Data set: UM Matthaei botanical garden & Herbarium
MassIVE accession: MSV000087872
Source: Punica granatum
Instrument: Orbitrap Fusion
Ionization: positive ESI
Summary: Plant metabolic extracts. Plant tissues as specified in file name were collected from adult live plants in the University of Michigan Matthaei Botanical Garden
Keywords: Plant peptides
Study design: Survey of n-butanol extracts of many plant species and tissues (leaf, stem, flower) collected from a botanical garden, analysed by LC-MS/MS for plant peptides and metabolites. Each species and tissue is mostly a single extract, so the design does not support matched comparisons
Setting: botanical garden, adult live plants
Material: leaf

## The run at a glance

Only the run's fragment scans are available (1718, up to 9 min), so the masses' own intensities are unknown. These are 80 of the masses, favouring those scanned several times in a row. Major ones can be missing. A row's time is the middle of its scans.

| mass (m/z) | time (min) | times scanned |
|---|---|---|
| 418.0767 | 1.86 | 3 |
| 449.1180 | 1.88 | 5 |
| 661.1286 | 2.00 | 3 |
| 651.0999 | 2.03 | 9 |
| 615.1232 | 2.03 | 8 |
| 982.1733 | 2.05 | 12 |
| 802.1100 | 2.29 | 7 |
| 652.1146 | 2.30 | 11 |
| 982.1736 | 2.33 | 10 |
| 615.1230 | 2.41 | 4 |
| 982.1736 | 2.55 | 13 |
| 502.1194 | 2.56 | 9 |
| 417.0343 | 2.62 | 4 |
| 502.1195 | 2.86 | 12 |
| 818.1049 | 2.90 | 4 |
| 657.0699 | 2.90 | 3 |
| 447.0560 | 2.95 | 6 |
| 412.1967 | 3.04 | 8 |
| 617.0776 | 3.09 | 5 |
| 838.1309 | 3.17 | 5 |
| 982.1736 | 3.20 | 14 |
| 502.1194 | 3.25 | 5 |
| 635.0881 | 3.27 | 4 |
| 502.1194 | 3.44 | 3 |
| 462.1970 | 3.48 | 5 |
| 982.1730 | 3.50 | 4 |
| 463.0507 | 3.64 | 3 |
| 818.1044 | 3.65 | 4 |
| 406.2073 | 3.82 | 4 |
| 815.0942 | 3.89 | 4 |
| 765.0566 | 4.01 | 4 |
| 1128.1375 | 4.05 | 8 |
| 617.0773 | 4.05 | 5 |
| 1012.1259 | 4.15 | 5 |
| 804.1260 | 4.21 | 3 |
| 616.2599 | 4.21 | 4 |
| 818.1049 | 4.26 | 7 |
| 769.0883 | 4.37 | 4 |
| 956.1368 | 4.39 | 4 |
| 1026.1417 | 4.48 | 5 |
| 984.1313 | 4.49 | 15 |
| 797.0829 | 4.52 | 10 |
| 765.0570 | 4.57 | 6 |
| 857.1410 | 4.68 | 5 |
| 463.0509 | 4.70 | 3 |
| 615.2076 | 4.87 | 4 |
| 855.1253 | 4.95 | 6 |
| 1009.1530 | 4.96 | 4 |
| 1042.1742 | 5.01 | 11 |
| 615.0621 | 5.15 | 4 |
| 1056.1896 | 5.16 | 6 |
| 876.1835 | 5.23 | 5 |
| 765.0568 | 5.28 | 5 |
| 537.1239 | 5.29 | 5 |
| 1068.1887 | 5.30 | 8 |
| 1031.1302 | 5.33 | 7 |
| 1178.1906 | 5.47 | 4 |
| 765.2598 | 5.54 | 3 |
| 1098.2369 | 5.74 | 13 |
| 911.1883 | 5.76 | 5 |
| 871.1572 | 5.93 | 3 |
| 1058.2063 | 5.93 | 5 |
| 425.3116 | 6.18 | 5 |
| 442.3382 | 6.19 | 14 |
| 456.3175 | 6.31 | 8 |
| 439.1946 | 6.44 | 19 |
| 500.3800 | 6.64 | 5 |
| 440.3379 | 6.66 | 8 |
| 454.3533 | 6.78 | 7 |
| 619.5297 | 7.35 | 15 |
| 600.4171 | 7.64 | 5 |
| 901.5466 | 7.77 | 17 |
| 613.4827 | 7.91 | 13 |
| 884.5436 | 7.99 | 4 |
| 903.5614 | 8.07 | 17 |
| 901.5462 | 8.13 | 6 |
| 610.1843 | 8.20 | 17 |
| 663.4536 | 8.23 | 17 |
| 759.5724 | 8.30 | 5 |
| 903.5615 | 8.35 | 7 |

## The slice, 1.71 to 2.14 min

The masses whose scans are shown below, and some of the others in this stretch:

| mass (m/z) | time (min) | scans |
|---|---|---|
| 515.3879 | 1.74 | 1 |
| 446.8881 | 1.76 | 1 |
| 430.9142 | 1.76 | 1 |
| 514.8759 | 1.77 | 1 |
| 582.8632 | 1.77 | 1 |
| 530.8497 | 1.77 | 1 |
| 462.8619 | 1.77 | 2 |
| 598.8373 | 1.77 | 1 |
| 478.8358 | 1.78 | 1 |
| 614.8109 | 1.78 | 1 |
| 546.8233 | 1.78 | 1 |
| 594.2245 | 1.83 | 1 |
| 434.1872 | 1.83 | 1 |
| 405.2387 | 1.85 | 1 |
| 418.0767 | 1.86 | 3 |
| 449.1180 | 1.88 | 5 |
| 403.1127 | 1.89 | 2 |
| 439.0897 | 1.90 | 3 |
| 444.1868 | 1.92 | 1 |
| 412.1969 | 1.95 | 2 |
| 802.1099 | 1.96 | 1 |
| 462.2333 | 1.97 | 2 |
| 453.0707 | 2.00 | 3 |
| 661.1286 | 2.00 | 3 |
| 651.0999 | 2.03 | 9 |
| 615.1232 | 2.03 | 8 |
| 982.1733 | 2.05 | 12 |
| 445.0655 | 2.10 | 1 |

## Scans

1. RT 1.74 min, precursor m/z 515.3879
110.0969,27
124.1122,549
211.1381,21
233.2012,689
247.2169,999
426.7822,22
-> Candidate ion formulas, none certain: C28H55N2O4S+ 0.52. Top candidate: [M+H]+ of C28H54N2O4S. Under C28H55N2O4S+: peaks explained: 247.2169 C16H27N2+, 233.2012 C15H25N2+, 124.1122 C8H14N+.

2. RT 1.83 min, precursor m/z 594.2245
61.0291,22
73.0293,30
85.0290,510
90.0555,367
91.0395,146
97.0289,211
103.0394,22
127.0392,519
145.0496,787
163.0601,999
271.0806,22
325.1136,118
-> Composition C21H40NO18+; not identified further. Class: Organooxygen compounds.
Fragment ions: 85.0290 = C4H5O2+; 91.0395 = C3H7O3+; 97.0289 = C5H5O2+; 145.0496 = C6H9O4+; 163.0601 = C6H11O5+; 325.1136 = C12H21O10+

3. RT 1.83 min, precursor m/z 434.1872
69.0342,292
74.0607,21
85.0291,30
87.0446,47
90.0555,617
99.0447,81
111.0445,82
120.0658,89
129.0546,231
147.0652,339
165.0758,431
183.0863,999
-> Composition C15H32NO13+; not identified further. Class: Glycerolipids. This scan alone may not settle the call.
Fragment ions: 69.0342 = C4H5O+; 87.0446 = C4H7O2+; 99.0447 = C5H7O2+; 111.0445 = C6H7O2+; 129.0546 = C6H9O3+; 147.0652 = C6H11O4+; 165.0758 = C6H13O5+; 183.0863 = C6H15O6+

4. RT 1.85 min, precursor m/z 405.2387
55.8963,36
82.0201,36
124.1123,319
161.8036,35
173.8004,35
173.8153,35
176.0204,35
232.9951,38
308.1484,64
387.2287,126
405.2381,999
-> Tentative composition C22H33N2O5+.
Chance of each structure for C22H32N2O5 [M+H]+: CC(C)(O)C1COC(=O)N1CCC1CCN(CC2COc3ccccc3O2)CC1: 0.11; something else: 0.89
Fragment ions: 124.1123 = C8H14N+; 308.1484 = C16H22NO5+ loss of C6H11N; 387.2287 = C22H31N2O4+ loss of H2O; 405.2381 = C22H33N2O5+ (precursor)

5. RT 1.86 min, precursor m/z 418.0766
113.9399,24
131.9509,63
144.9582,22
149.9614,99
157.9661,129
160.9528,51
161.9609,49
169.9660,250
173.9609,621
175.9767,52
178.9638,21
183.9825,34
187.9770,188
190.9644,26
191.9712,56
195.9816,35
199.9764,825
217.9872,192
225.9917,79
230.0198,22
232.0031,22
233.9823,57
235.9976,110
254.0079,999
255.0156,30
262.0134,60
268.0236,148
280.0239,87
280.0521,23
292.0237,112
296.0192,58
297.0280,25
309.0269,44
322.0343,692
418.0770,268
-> Reads as inorganic or metal-containing ion.

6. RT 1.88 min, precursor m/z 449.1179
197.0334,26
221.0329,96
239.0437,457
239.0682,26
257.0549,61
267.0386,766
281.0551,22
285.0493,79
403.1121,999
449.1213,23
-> Neutral losses: CH2O2 to 403.1121.

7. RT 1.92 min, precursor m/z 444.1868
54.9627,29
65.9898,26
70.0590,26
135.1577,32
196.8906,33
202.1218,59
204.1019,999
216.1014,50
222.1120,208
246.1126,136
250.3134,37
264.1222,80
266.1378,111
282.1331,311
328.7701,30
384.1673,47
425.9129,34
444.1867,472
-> Neutral losses: C6H10O5 to 282.1331. Candidate ion formulas, none certain: C20H30NO10+ 0.76. Under C20H30NO10+: assigned ions: 384.1673 C18H26NO8+, 282.1331 C14H20NO5+, 266.1378 C14H20NO4+, 264.1222 C14H18NO4+, 246.1126 C14H16NO3+, 222.1120 C12H16NO3+, 216.1014 C13H14NO2+, 204.1019 C12H14NO2+.

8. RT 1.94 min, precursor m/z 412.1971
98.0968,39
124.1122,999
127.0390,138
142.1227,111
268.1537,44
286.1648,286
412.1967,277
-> Composition C20H30NO8+; not identified further.
Fragment ions: 124.1122 = C8H14N+; 142.1227 = C8H16NO+; 268.1537 = C14H22NO4+ loss of C6H8O4; 286.1648 = C14H24NO5+ loss of C6H6O3; 412.1967 = C20H30NO8+ (precursor)

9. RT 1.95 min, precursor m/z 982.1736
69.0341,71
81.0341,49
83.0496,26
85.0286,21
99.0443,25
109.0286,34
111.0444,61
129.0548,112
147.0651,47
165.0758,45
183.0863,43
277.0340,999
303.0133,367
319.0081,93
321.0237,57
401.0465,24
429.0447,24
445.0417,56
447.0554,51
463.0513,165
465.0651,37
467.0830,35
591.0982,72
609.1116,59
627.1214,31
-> Tentative composition C40H40NO28+. Class: Tannins.
Fragment ions: 69.0341 = C4H5O+; 81.0341 = C5H5O+; 111.0444 = C6H7O2+; 129.0548 = C6H9O3+; 147.0651 = C6H11O4+; 165.0758 = C6H13O5+; 183.0863 = C6H15O6+; 277.0340 = C13H9O7+; 321.0237 = C14H9O9+; 445.0417 = C20H13O12+; 447.0554 = C20H15O12+; 463.0513 = C20H15O13+; 591.0982 = C26H23O16+

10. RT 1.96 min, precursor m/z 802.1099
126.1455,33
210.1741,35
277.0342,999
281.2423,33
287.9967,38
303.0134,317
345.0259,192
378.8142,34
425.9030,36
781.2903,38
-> C34H28NO22+; most likely C34H24O22 as [M+NH4]+. No structure assigned. Class: Tannins.
Chance of each structure for C34H24O22 [M+NH4]+: Pedunculagin, O=C1OCC2OC(O)C3OC(=O)c4cc(O)c(O)c(O)c4-c4c(cc(O)c(O)c4O)C(=O)OC3C2OC(=O)c2cc(O)c(O)c(O)c2-c2c1cc(O)c(O)c2O: 0.53; Casuariin, O=C1OCC(O)C(C2OC(=O)c3cc(O)c(O)c(O)c3-c3c(O)c(O)c(O)c4c3C(=O)OC2C4O)OC(=O)c2cc(O)c(O)c(O)c2-c2c1cc(O)c(O)c2O: 0.08; something else: 0.39
Fragment ions: 277.0342 = C13H9O7+; 345.0259 = C16H9O9+

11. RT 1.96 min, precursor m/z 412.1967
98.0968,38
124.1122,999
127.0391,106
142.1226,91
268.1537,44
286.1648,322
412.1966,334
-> Composition C20H30NO8+; not identified further.
Fragment ions: 124.1122 = C8H14N+; 142.1226 = C8H16NO+; 268.1537 = C14H22NO4+ loss of C6H8O4; 286.1648 = C14H24NO5+ loss of C6H6O3; 412.1966 = C20H30NO8+ (precursor)

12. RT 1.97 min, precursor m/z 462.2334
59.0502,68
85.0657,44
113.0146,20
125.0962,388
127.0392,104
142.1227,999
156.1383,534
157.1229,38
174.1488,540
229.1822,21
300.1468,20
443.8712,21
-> Tentative composition C21H36NO10+.
Fragment ions: 85.0657 = C5H9O+; 125.0962 = C8H13O+; 142.1227 = C8H16NO+; 156.1383 = C9H18NO+; 174.1488 = C9H20NO2+

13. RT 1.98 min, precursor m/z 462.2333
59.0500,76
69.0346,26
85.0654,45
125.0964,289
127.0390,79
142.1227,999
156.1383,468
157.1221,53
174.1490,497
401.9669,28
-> Tentative composition C21H36NO10+.
Fragment ions: 59.0500 = C3H7O+; 85.0654 = C5H9O+; 125.0964 = C8H13O+; 142.1227 = C8H16NO+; 156.1383 = C9H18NO+; 157.1221 = C9H17O2+; 174.1490 = C9H20NO2+

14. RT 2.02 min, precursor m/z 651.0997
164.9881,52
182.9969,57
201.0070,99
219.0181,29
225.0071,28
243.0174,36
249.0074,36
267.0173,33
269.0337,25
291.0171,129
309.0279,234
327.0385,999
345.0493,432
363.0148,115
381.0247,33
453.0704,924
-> Candidate ion formulas, none certain: C28H27O16S+ 0.18.

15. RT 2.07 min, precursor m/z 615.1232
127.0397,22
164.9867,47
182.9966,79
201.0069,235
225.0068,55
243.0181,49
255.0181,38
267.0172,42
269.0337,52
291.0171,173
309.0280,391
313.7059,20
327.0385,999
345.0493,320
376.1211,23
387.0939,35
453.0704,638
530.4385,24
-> Neutral losses: C6H10O5 to 453.0704, C12H20O10 to 291.0171. Candidate ion formulas, none certain: C22H33O16P2+ 0.24; C27H29NaO13P+ 0.14.

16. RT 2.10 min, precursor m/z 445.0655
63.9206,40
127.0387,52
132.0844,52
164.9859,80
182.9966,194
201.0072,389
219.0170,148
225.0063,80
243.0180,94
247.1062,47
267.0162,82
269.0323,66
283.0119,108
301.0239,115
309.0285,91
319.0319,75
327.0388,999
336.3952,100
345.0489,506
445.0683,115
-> Neutral losses: C6H10O5 to 283.0119. Candidate ion formulas, none certain: C15H17N4O10S+ 0.12.

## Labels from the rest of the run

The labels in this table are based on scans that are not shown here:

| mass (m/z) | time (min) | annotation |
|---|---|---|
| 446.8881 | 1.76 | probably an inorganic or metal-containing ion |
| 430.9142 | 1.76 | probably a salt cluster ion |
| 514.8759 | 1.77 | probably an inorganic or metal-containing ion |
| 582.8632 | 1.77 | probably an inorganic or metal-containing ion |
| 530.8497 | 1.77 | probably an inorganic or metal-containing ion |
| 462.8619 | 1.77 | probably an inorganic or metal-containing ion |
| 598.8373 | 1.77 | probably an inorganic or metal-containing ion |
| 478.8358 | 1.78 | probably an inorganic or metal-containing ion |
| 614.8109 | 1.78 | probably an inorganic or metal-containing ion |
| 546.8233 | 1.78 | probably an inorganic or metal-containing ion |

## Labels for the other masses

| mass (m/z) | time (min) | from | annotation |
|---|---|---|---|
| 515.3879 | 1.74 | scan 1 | not assigned |
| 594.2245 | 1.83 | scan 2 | C21H40NO18+ |
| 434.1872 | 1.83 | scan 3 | probably C15H32NO13+ |
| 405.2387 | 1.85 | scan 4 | tentatively C22H33N2O5+ |
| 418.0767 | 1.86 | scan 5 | probably an inorganic or metal-containing ion |
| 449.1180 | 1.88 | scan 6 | not assigned |
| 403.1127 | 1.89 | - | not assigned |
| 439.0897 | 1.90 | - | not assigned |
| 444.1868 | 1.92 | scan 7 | not assigned |
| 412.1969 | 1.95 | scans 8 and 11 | C20H30NO8+ |
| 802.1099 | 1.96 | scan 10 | probably C34H24O22 [M+NH4]+ |
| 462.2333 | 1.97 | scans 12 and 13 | tentatively C21H36NO10+ |
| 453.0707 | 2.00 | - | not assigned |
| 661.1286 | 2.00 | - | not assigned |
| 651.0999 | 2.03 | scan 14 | not assigned |
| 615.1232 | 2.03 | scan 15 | not assigned |
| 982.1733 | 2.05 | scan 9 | tentatively C40H40NO28+ |
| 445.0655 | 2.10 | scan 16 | not assigned |